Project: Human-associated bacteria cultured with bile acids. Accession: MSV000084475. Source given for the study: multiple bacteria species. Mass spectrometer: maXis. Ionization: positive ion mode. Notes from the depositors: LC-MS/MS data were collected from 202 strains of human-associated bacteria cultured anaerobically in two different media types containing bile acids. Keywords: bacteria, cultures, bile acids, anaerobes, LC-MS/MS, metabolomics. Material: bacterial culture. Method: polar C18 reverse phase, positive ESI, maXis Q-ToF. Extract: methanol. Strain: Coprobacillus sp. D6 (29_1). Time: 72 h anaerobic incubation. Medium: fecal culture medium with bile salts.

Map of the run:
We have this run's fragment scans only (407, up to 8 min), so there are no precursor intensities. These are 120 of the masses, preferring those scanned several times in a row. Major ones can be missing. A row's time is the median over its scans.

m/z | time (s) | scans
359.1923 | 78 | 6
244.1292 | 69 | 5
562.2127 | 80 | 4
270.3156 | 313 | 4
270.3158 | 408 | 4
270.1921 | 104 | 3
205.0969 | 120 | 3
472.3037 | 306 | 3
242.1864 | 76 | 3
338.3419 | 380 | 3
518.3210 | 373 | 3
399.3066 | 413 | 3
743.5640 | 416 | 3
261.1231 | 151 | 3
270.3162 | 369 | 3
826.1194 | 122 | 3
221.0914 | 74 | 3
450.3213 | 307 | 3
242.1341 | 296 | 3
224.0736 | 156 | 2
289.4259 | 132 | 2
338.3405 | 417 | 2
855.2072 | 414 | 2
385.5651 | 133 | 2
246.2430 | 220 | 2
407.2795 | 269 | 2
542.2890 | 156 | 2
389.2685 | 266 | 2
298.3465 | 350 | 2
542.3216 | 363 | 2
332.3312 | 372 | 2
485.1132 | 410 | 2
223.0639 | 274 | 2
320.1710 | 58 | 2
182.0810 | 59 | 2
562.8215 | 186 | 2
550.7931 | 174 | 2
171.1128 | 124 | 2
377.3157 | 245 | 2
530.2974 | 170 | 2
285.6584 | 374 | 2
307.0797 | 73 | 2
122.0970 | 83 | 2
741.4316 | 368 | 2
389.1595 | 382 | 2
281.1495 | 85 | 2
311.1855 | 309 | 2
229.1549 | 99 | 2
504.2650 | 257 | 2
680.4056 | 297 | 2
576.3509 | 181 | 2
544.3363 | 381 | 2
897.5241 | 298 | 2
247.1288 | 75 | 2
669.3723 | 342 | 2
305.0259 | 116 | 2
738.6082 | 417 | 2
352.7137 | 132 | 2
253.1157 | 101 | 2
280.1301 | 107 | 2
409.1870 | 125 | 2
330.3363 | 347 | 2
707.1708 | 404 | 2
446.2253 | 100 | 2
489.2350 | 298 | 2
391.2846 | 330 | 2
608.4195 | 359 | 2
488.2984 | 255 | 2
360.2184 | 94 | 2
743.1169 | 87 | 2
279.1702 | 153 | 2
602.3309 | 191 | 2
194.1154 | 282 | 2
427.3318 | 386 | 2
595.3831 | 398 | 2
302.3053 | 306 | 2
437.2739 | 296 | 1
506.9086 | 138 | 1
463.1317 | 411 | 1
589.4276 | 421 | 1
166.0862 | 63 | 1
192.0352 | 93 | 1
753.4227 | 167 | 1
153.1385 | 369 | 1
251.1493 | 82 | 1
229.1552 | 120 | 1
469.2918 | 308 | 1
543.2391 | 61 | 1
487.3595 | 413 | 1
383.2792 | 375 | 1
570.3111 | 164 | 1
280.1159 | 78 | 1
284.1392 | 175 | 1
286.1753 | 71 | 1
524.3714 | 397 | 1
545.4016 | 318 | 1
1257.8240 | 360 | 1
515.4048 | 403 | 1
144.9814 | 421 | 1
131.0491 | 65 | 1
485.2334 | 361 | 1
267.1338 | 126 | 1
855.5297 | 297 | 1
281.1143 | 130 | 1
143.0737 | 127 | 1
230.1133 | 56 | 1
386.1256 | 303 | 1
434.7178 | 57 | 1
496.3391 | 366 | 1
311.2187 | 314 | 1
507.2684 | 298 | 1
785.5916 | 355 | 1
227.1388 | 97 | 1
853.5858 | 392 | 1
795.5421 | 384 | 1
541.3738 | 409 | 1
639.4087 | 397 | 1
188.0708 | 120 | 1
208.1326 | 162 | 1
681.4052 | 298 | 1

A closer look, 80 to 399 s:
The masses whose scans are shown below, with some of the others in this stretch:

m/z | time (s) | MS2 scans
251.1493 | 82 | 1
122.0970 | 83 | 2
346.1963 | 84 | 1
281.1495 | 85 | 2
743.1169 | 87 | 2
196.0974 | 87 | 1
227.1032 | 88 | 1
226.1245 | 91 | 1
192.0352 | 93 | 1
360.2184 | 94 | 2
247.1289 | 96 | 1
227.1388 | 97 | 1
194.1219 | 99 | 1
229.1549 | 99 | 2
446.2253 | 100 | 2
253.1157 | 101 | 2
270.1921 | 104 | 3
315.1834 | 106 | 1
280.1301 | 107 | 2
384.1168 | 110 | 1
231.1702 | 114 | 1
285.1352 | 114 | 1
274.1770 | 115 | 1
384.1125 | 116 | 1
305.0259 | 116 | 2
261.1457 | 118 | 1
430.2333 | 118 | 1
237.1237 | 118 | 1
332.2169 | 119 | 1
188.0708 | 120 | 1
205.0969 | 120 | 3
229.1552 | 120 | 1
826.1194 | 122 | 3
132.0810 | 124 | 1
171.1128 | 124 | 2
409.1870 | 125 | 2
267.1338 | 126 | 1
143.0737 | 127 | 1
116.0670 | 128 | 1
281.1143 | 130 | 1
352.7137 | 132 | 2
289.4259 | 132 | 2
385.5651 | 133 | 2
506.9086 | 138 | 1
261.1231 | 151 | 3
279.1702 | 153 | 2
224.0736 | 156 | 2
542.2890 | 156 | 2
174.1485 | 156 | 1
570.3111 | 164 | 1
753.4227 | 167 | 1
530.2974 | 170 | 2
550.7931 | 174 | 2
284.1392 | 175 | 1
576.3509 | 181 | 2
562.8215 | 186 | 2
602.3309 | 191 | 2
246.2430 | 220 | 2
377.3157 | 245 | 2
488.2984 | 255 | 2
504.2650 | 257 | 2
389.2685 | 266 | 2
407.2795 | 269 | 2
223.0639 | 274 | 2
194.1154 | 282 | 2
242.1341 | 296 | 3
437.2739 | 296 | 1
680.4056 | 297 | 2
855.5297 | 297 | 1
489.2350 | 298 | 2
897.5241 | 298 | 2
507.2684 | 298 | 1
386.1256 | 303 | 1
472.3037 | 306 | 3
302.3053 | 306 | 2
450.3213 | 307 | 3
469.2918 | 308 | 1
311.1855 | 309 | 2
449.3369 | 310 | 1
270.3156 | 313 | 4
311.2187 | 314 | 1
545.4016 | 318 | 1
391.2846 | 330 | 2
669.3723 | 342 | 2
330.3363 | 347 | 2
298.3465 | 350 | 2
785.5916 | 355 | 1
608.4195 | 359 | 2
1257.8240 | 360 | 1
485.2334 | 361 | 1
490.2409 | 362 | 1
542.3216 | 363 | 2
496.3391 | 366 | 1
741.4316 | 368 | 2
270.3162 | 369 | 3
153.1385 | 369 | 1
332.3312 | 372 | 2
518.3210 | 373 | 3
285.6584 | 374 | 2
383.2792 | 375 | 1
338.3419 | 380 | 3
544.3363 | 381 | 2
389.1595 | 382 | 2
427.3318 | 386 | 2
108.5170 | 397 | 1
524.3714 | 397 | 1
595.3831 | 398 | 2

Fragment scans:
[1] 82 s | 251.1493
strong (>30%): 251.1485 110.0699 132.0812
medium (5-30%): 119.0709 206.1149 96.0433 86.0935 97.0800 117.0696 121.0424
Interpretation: Best ion formula, uncertain: C12H19N4O2+. This scan alone may not settle the call.

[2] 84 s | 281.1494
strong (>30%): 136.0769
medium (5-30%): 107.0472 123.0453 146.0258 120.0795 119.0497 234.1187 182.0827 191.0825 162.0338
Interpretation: Best ion formula, uncertain: C14H21N2O4+. This scan alone may not settle the call.

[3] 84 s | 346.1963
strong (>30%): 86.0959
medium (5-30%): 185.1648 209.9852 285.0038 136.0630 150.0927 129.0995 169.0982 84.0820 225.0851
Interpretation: Best ion formula, uncertain: C15H28N3O6+. This scan alone may not settle the call.
Structure candidates for C15H27N3O6 [M+H]+, most likely first: Leu-Asp-Val, CC(C)CC(N)C(=O)NC(CC(=O)O)C(=O)NC(C(=O)O)C(C)C, p=0.06 | Leu-Val-Asp, CC(C)CC(N)C(=O)NC(C(=O)NC(CC(=O)O)C(=O)O)C(C)C, p=0.05 | Ile-Val-Asp, CCC(C)C(N)C(=O)NC(C(=O)NC(CC(=O)O)C(=O)O)C(C)C, p=0.05 | Val-Leu-Asp, CC(C)CC(NC(=O)C(N)C(C)C)C(=O)NC(CC(=O)O)C(=O)O, p=0.04 | Val-Ile-Asp, CCC(C)C(NC(=O)C(N)C(C)C)C(=O)NC(CC(=O)O)C(=O)O, p=0.03 | not listed, p=0.77
Fragment ions: 185.1648 C10H21N2O+ | 136.0630 C7H8N2O+• | 86.0959 C5H12N+

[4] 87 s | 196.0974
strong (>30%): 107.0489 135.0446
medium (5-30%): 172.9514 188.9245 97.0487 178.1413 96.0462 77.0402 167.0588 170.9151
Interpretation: C10H14NO3+; most likely C10H13NO3 as [M+H]+. No structure assigned. Some main peaks are unassigned, so the spectrum may be mixed.

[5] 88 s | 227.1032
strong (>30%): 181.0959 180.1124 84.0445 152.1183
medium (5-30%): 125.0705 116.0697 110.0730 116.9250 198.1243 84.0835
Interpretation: Best ion formula, uncertain: C10H15N2O4+. Some main peaks are unassigned, so the spectrum may be mixed.

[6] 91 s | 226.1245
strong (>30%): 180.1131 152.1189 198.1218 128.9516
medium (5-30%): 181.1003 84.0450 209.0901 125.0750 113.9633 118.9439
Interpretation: No confident match or formula.

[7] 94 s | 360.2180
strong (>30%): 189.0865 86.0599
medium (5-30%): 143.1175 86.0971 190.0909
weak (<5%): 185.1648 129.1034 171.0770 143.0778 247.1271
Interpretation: Best ion formula, uncertain: C21H30NO4+. This scan alone may not settle the call. Some main peaks are unassigned, so the spectrum may be mixed.

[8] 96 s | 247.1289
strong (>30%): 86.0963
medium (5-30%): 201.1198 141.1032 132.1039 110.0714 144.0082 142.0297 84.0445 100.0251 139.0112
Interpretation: Best ion formula, uncertain: C10H19N2O5+. Class: Carboxylic acids and derivatives.
Structure candidates for C10H18N2O5 [M+H]+, most likely first: Asp-Ile, CCC(C)C(NC(=O)C(N)CC(=O)O)C(=O)O, p=0.14 | Ile-Asp, CCC(C)C(N)C(=O)NC(CC(=O)O)C(=O)O, p=0.04 | beta-Aspartylleucine, CC(C)CC(NC(=O)CC(N)C(=O)O)C(=O)O, p=0.03 | not listed, p=0.79
Fragment ions: 86.0963 C5H12N+ | 84.0445 C4H6NO+

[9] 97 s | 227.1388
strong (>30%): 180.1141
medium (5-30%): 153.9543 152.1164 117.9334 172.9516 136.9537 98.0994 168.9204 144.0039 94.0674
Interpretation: Best ion formula, uncertain: C11H19N2O3+. This spectrum alone may not be enough to confirm it. Some main peaks are unassigned, so the spectrum may be mixed.

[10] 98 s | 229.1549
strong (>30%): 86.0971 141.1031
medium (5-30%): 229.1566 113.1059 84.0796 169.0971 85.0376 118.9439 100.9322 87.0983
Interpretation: Best ion formula, uncertain: C11H21N2O3+. Class: Carboxylic acids and derivatives.
Fragment ions: 229.1566 precursor | 169.0971 C8H13N2O2+ (C3H8O lost) | 141.1031 C7H13N2O+ (C4H8O2 lost) | 86.0971 C5H12N+

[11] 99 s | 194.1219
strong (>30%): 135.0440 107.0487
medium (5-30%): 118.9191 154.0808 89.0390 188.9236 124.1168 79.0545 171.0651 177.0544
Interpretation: Unknown.

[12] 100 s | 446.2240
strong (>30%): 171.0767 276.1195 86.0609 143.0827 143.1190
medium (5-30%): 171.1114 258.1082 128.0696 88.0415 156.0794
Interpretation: C18H32N5O8+; most likely C18H31N5O8 as [M+H]+. No structure assigned. This scan alone may not settle the call.
Fragment ions: 276.1195 C10H18N3O6+ | 258.1082 C10H16N3O5+ | 171.0767 C7H11N2O3+ | 86.0609 C4H8NO+

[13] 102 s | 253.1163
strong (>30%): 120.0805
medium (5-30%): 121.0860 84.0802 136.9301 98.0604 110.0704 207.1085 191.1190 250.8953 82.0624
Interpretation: Fragments with one fitting formula: 120.0805 C8H10N+, 110.0704 C5H8N3+, 98.0604 C5H8NO+, 84.0802 C5H10N+. Possible markers: 120.0805 (phenylalanine immonium).

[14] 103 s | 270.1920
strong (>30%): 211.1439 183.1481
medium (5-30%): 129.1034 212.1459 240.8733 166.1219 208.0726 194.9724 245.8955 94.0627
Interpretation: Best ion formula, uncertain: C12H24N5O2+.
Structure candidates for C12H23N5O2 [M+H]+, most likely first: cyclo(L-Leu-Arg), CC(C)CC1NC(=O)C(CCCNC(=N)N)NC1=O, p=0.39 | not listed, p=0.61
Fragment ions: 211.1439 C11H19N2O2+ (CH5N3 lost) | 166.1219 C10H16NO+

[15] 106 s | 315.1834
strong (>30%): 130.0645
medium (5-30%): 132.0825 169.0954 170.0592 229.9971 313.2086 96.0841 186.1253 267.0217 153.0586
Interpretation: C17H23N4O2+; most likely C17H22N4O2 as [M+H]+. No structure assigned. This scan alone may not settle the call.
Fragment ions: 170.0592 C11H8NO+ | 130.0645 C9H8N+

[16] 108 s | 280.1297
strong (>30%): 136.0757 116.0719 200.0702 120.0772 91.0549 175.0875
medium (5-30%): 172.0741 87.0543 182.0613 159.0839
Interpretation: [M+H]+ of C13H17N3O4; a weak lead is asparaginyl-phenylalanine, NC(=O)CC(N)C(=O)NC(Cc1ccccc1)C(=O)O or something close to it. Class: Carboxylic acids and derivatives.
Fragment ions: 200.0702 C12H10NO2+ | 175.0875 C10H11N2O+ | 136.0757 C8H10NO+ | 120.0772 C3H10N3O2+ | 91.0549 C7H7+ | 87.0543 C3H7N2O+

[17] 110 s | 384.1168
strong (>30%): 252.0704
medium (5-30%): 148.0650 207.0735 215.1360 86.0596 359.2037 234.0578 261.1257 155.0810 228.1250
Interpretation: Ion formula C14H18N5O8+; adduct and structure open. This scan alone may not settle the call.

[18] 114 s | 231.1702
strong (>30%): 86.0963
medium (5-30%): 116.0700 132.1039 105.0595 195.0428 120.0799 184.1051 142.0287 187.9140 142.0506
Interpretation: C11H23N2O3+; most likely C11H22N2O3 as [M+H]+. No structure assigned. Class: Carboxylic acids and derivatives.
Fragment ions: 120.0799 C8H10N+ | 116.0700 C5H10NO2+ | 86.0963 C5H12N+

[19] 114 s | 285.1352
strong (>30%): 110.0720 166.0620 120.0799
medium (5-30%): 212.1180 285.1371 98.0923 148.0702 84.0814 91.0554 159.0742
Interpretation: C15H17N4O2+; most likely C15H16N4O2 as [M+H]+. No structure assigned. This scan alone may not settle the call.
Structure candidates for C15H16N4O2 [M+H]+, most likely first: CYCLO(-HIS-PHE), O=C1NC(Cc2cnc[nH]2)C(=O)NC1Cc1ccccc1, p=0.32 | not listed, p=0.68
Fragment ions: 285.1371 precursor | 212.1180 C13H14N3+ (C2H3NO2 lost) | 166.0620 C7H8N3O2+ | 120.0799 C8H10N+ | 110.0720 C5H8N3+ | 84.0814 C5H10N+

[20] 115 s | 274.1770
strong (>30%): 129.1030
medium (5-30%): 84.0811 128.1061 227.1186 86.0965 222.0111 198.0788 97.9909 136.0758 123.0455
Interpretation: Best ion formula, uncertain: C12H24N3O4+. This scan alone may not settle the call.

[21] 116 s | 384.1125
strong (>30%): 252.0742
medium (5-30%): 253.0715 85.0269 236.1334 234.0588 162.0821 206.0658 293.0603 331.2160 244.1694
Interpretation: Tentatively S-N6-succinyladenosine, O=C(O)CC(Nc1ncnc2c1ncn2C1OC(CO)C(O)C1O)C(=O)O (C14H17N5O8, [M+H]+). This scan alone may not settle the call.
Structure candidates for C14H17N5O8 [M+H]+, most likely first: S-N6-succinyladenosine, O=C(O)CC(Nc1ncnc2c1ncn2C1OC(CO)C(O)C1O)C(=O)O, p=0.55 | not listed, p=0.45
Fragment ions: 293.0603 C7H11N5O8+• | 252.0742 C11H12N2O5+• | 234.0588 C6H10N4O6+• | 206.0658 C7H12NO6+

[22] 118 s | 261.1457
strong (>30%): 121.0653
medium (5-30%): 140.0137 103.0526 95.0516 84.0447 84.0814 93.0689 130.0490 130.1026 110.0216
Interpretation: Best ion formula, uncertain: C11H21N2O5+. This scan alone may not settle the call.
Structure candidates for C11H20N2O5 [M+H]+, most likely first: gamma-Glutamylleucine, CC(C)CC(NC(=O)CCC(N)C(=O)O)C(=O)O, p=0.21 | gamma-Glu-Ile, CCC(C)C(NC(=O)CCC(N)C(=O)O)C(=O)O, p=0.15 | not listed, p=0.64
Fragment ions: 130.0490 C5H8NO3+ | 121.0653 C8H9O+ | 93.0689 C7H9+ | 84.0814 C5H10N+ | 84.0447 C4H6NO+

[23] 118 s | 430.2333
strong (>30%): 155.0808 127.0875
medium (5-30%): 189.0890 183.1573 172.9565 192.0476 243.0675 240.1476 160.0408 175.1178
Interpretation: Best ion formula, uncertain: C23H32N3O5+.
Fragment ions: 240.1476 C12H20N2O3+• | 189.0890 C10H11N3O+• | 155.0808 C7H11N2O2+ | 127.0875 C6H11N2O+

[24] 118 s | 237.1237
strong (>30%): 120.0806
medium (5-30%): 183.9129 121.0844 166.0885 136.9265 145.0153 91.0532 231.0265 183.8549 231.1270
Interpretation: Best ion formula, uncertain: C12H17N2O3+. Class: Carboxylic acids and derivatives.
Structure candidates for C12H16N2O3 [M+H]+, most likely first: beta-Ala-Phe, NCCC(=O)NC(Cc1ccccc1)C(=O)O, p=0.19 | Ala-phe, CC(N)C(=O)NC(Cc1ccccc1)C(=O)O, p=0.10 | not listed, p=0.71
Fragment ions: 120.0806 C8H10N+

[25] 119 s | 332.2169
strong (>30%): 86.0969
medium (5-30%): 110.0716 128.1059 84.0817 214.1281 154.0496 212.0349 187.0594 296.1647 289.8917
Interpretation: C15H30N3O5+; most likely C15H29N3O5 as [M+H]+. No structure assigned. This scan alone may not settle the call.
Structure candidates for C15H29N3O5 [M+H]+, most likely first: Marimastat, CNC(=O)C(NC(=O)C(CC(C)C)C(O)C(=O)NO)C(C)(C)C, p=0.25 | Ile-Ile-Ser, CCC(C)C(N)C(=O)NC(C(=O)NC(CO)C(=O)O)C(C)CC, p=0.06 | Ile-Leu-Ser, CCC(C)C(N)C(=O)NC(CC(C)C)C(=O)NC(CO)C(=O)O, p=0.06 | Leu-Leu-Ser, CC(C)CC(N)C(=O)NC(CC(C)C)C(=O)NC(CO)C(=O)O, p=0.06 | Leu-Val-Thr, CC(C)CC(N)C(=O)NC(C(=O)NC(C(=O)O)C(C)O)C(C)C, p=0.05 | not listed, p=0.52
Fragment ions: 187.0594 C8H11O5+ | 154.0496 C7H8NO3+ | 110.0716 C5H8N3+ | 86.0969 C5H12N+ | 84.0817 C5H10N+

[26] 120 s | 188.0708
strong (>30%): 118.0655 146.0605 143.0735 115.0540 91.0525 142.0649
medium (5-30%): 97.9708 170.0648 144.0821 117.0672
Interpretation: Ion formula C11H10NO2+; adduct and structure open.

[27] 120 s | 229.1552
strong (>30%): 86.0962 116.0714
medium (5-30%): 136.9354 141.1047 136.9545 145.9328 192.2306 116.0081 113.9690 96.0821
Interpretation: Ion formula C11H21N2O3+; adduct and structure open. This scan alone may not settle the call.

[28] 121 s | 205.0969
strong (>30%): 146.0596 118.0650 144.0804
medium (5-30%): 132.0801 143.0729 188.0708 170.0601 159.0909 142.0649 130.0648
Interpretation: [M+H]+, C11H12N2O2, NC(Cc1c[nH]c2ccccc12)C(=O)O, Tryptophan [level 2]. Belongs to Indoles and derivatives.
Fragment ions: 188.0708 C11H10NO2+ (NH3 lost) | 170.0601 C11H8NO+ (H2O + NH3 lost) | 159.0909 C10H11N2+ tryptophan immonium | 146.0596 C9H8NO+ (C2H5NO lost) | 144.0804 C10H10N+ (CH3NO2 lost) | 143.0729 C10H9N+• | 142.0649 C10H8N+ (CH5NO2 lost) | 132.0801 C9H10N+ (C2H3NO2 lost) | 130.0648 C9H8N+ indolylmethyl (quinolinium) | 118.0650 C8H8N+ (C3H5NO2 lost)

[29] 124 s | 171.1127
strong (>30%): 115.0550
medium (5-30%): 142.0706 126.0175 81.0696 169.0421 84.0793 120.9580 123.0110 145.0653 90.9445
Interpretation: Best ion formula, uncertain: C8H15N2O2+. Some main peaks are unassigned, so the spectrum may be mixed.

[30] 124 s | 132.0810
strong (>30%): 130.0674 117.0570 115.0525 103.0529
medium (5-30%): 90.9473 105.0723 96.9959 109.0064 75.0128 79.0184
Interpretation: Ion formula C9H10N+; adduct and structure open. May be an in-source fragment. Some main peaks are unassigned, so the spectrum may be mixed.

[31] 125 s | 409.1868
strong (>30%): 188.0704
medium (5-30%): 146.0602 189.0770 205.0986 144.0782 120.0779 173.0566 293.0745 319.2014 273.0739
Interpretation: C22H25N4O4+; most likely C22H24N4O4 as [M+H]+. No structure assigned.
Fragment ions: 189.0770 C9H9N4O+ | 188.0704 C11H10NO2+ | 173.0566 C6H9N2O4+ | 146.0602 C9H8NO+

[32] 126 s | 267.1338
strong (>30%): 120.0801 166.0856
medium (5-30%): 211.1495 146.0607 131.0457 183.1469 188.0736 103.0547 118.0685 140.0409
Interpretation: Best ion formula, uncertain: C13H19N2O4+. Class: Carboxylic acids and derivatives.
Fragment ions: 166.0856 C9H12NO2+ | 146.0607 C9H8NO+ | 131.0457 C4H7N2O3+ | 120.0801 C8H10N+ | 103.0547 C8H7+

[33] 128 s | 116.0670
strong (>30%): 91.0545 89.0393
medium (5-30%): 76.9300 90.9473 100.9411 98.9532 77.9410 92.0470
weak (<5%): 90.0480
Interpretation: No annotation.

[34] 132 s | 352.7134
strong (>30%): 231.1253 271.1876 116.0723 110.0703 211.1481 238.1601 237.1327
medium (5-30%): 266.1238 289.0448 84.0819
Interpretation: No confident match or formula.

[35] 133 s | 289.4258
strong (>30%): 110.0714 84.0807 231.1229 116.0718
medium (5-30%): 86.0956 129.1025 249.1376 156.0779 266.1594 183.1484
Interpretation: Fragments with one fitting formula: 86.0956 C5H12N+, 84.0807 C5H10N+. Possible markers: 86.0956 (leucine or isoleucine immonium), 84.0807 (lysine or pipecolate immonium).

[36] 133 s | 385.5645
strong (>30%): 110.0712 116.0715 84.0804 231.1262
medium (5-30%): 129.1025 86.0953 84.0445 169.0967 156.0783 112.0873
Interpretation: Fragments with one fitting formula: 129.1025 C6H13N2O+, 84.0804 C5H10N+, 84.0445 C4H6NO+. Possible markers: 84.0804 (lysine or pipecolate immonium), 84.0445 (glutamate or glutamine fragment).

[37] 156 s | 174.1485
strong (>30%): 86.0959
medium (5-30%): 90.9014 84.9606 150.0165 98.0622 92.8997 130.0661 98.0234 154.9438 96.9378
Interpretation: C9H20NO2+; most likely C9H19NO2 as [M+H]+. No structure assigned.
Fragment ions: 86.0959 C5H12N+ (C4H8O2 lost)

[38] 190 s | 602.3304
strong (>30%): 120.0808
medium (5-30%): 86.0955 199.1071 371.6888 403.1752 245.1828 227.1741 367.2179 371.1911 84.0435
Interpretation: Fragments with one fitting formula: 120.0808 C8H10N+, 86.0955 C5H12N+, 84.0435 C4H6NO+. Possible markers: 120.0808 (phenylalanine immonium), 86.0955 (leucine or isoleucine immonium).

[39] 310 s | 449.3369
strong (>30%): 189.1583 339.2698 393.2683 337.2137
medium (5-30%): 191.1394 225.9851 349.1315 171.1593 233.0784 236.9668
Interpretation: Fragments with one fitting formula: 171.1593 C8H19N4+.

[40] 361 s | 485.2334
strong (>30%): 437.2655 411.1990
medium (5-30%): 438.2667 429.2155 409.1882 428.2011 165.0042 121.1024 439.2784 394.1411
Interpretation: Best ion formula, uncertain: C26H35FNaO6+. This scan alone may not settle the call. Some main peaks are unassigned, so the spectrum may be mixed.

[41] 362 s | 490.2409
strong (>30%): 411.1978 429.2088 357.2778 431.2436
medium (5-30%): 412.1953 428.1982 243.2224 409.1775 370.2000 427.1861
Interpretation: Neutral losses: C6H6 to 412.1953.

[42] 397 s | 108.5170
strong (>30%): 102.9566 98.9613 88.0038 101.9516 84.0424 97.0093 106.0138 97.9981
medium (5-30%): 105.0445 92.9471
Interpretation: Reads as inorganic or metal-containing ion. This scan alone may not settle the call.

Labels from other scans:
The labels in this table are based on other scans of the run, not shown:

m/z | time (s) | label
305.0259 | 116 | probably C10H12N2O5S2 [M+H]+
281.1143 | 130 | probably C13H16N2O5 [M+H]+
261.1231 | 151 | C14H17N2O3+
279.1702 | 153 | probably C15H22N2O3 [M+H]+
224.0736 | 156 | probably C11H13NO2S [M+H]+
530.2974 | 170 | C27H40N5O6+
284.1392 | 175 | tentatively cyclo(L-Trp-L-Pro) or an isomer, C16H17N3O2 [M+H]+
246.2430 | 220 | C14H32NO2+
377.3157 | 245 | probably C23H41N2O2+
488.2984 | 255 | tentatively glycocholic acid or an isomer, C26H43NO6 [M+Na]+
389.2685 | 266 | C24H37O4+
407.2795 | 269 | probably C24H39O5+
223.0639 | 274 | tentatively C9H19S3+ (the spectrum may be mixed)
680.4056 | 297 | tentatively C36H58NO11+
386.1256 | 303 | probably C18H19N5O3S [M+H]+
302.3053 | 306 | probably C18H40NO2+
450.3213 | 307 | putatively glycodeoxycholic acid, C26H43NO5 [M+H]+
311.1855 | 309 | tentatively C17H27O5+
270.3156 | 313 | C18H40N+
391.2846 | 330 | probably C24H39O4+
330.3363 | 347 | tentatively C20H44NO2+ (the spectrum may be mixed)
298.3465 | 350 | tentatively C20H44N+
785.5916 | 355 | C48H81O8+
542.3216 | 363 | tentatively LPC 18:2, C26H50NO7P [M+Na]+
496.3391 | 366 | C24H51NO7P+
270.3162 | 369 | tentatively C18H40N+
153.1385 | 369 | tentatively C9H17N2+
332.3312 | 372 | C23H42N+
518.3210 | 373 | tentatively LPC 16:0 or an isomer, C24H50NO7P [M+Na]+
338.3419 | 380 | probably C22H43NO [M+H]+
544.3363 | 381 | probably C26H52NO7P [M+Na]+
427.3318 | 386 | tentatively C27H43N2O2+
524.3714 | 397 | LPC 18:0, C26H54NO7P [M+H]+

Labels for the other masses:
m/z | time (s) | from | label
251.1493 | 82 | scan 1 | tentatively C12H19N4O2+
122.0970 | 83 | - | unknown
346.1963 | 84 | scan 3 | tentatively C15H28N3O6+
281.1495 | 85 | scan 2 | tentatively C14H21N2O4+
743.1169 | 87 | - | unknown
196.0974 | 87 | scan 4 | probably C10H13NO3 [M+H]+ (the spectrum may be mixed)
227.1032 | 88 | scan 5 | tentatively C10H15N2O4+ (the spectrum may be mixed)
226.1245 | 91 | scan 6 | unknown
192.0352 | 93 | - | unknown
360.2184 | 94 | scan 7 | tentatively C21H30NO4+ (the spectrum may be mixed)
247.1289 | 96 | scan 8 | tentatively C10H19N2O5+
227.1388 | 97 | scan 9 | tentatively C11H19N2O3+ (the spectrum may be mixed)
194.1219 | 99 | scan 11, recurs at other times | unknown (perhaps background, or a peak's tail)
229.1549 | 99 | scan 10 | tentatively C11H21N2O3+
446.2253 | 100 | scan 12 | probably C18H31N5O8 [M+H]+
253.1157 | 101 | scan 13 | unknown
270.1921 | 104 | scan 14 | tentatively C12H24N5O2+
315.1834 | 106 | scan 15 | probably C17H22N4O2 [M+H]+
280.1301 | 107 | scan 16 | tentatively asparaginyl-phenylalanine or an isomer, C13H17N3O4 [M+H]+
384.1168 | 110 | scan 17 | probably C14H18N5O8+
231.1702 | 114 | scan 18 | probably C11H22N2O3 [M+H]+
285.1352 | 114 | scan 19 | probably C15H16N4O2 [M+H]+
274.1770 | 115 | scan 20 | tentatively C12H24N3O4+
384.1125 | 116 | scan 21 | tentatively S-N6-succinyladenosine, C14H17N5O8 [M+H]+
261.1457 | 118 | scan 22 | tentatively C11H21N2O5+
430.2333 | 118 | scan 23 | tentatively C23H32N3O5+
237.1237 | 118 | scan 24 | tentatively C12H17N2O3+
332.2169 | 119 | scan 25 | probably C15H29N3O5 [M+H]+
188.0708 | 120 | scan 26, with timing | probably [M+H-NH3]+ of the molecule that gives 205.0969 (putatively Tryptophan)
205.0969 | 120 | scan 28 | putatively Tryptophan, C11H12N2O2 [M+H]+
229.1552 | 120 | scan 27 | probably C11H21N2O3+
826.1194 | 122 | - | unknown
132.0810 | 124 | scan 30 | probably C9H10N+ (the spectrum may be mixed)
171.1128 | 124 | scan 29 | tentatively C8H15N2O2+ (the spectrum may be mixed)
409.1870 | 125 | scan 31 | probably C22H24N4O4 [M+H]+
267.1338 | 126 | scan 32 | tentatively C13H19N2O4+
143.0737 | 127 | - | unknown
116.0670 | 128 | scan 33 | unknown
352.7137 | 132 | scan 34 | unknown
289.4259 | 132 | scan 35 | unknown
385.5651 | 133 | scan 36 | unknown
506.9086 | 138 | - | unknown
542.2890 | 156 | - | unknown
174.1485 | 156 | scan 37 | probably C9H19NO2 [M+H]+
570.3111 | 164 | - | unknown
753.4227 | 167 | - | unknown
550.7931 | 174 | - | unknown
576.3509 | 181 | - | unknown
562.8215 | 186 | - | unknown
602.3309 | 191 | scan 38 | unknown
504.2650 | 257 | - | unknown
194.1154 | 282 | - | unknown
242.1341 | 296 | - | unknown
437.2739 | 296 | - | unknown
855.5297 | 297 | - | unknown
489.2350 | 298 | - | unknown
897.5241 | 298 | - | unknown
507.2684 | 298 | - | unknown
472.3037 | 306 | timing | probably [M+Na]+ of the molecule that gives 450.3213 (putatively glycodeoxycholic acid)
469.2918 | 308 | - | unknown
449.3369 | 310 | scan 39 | unknown
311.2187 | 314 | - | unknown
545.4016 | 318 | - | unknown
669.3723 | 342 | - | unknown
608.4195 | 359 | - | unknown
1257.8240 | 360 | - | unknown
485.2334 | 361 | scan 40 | tentatively C26H35FNaO6+ (the spectrum may be mixed)
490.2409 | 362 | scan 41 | unknown
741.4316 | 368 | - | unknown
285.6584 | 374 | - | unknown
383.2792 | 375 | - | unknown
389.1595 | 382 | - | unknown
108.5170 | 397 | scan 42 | probably an inorganic or metal-containing ion
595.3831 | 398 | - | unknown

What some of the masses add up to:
- At 120 s, 2 masses probably come from one molecule, putatively Tryptophan (C11H12N2O2): 205.0969 [M+H]+ and 188.0708 [M+H-NH3]+.
- At 307 s, 2 masses probably come from one molecule, putatively glycodeoxycholic acid (C26H43NO5): 450.3213 [M+H]+ and 472.3037 [M+Na]+.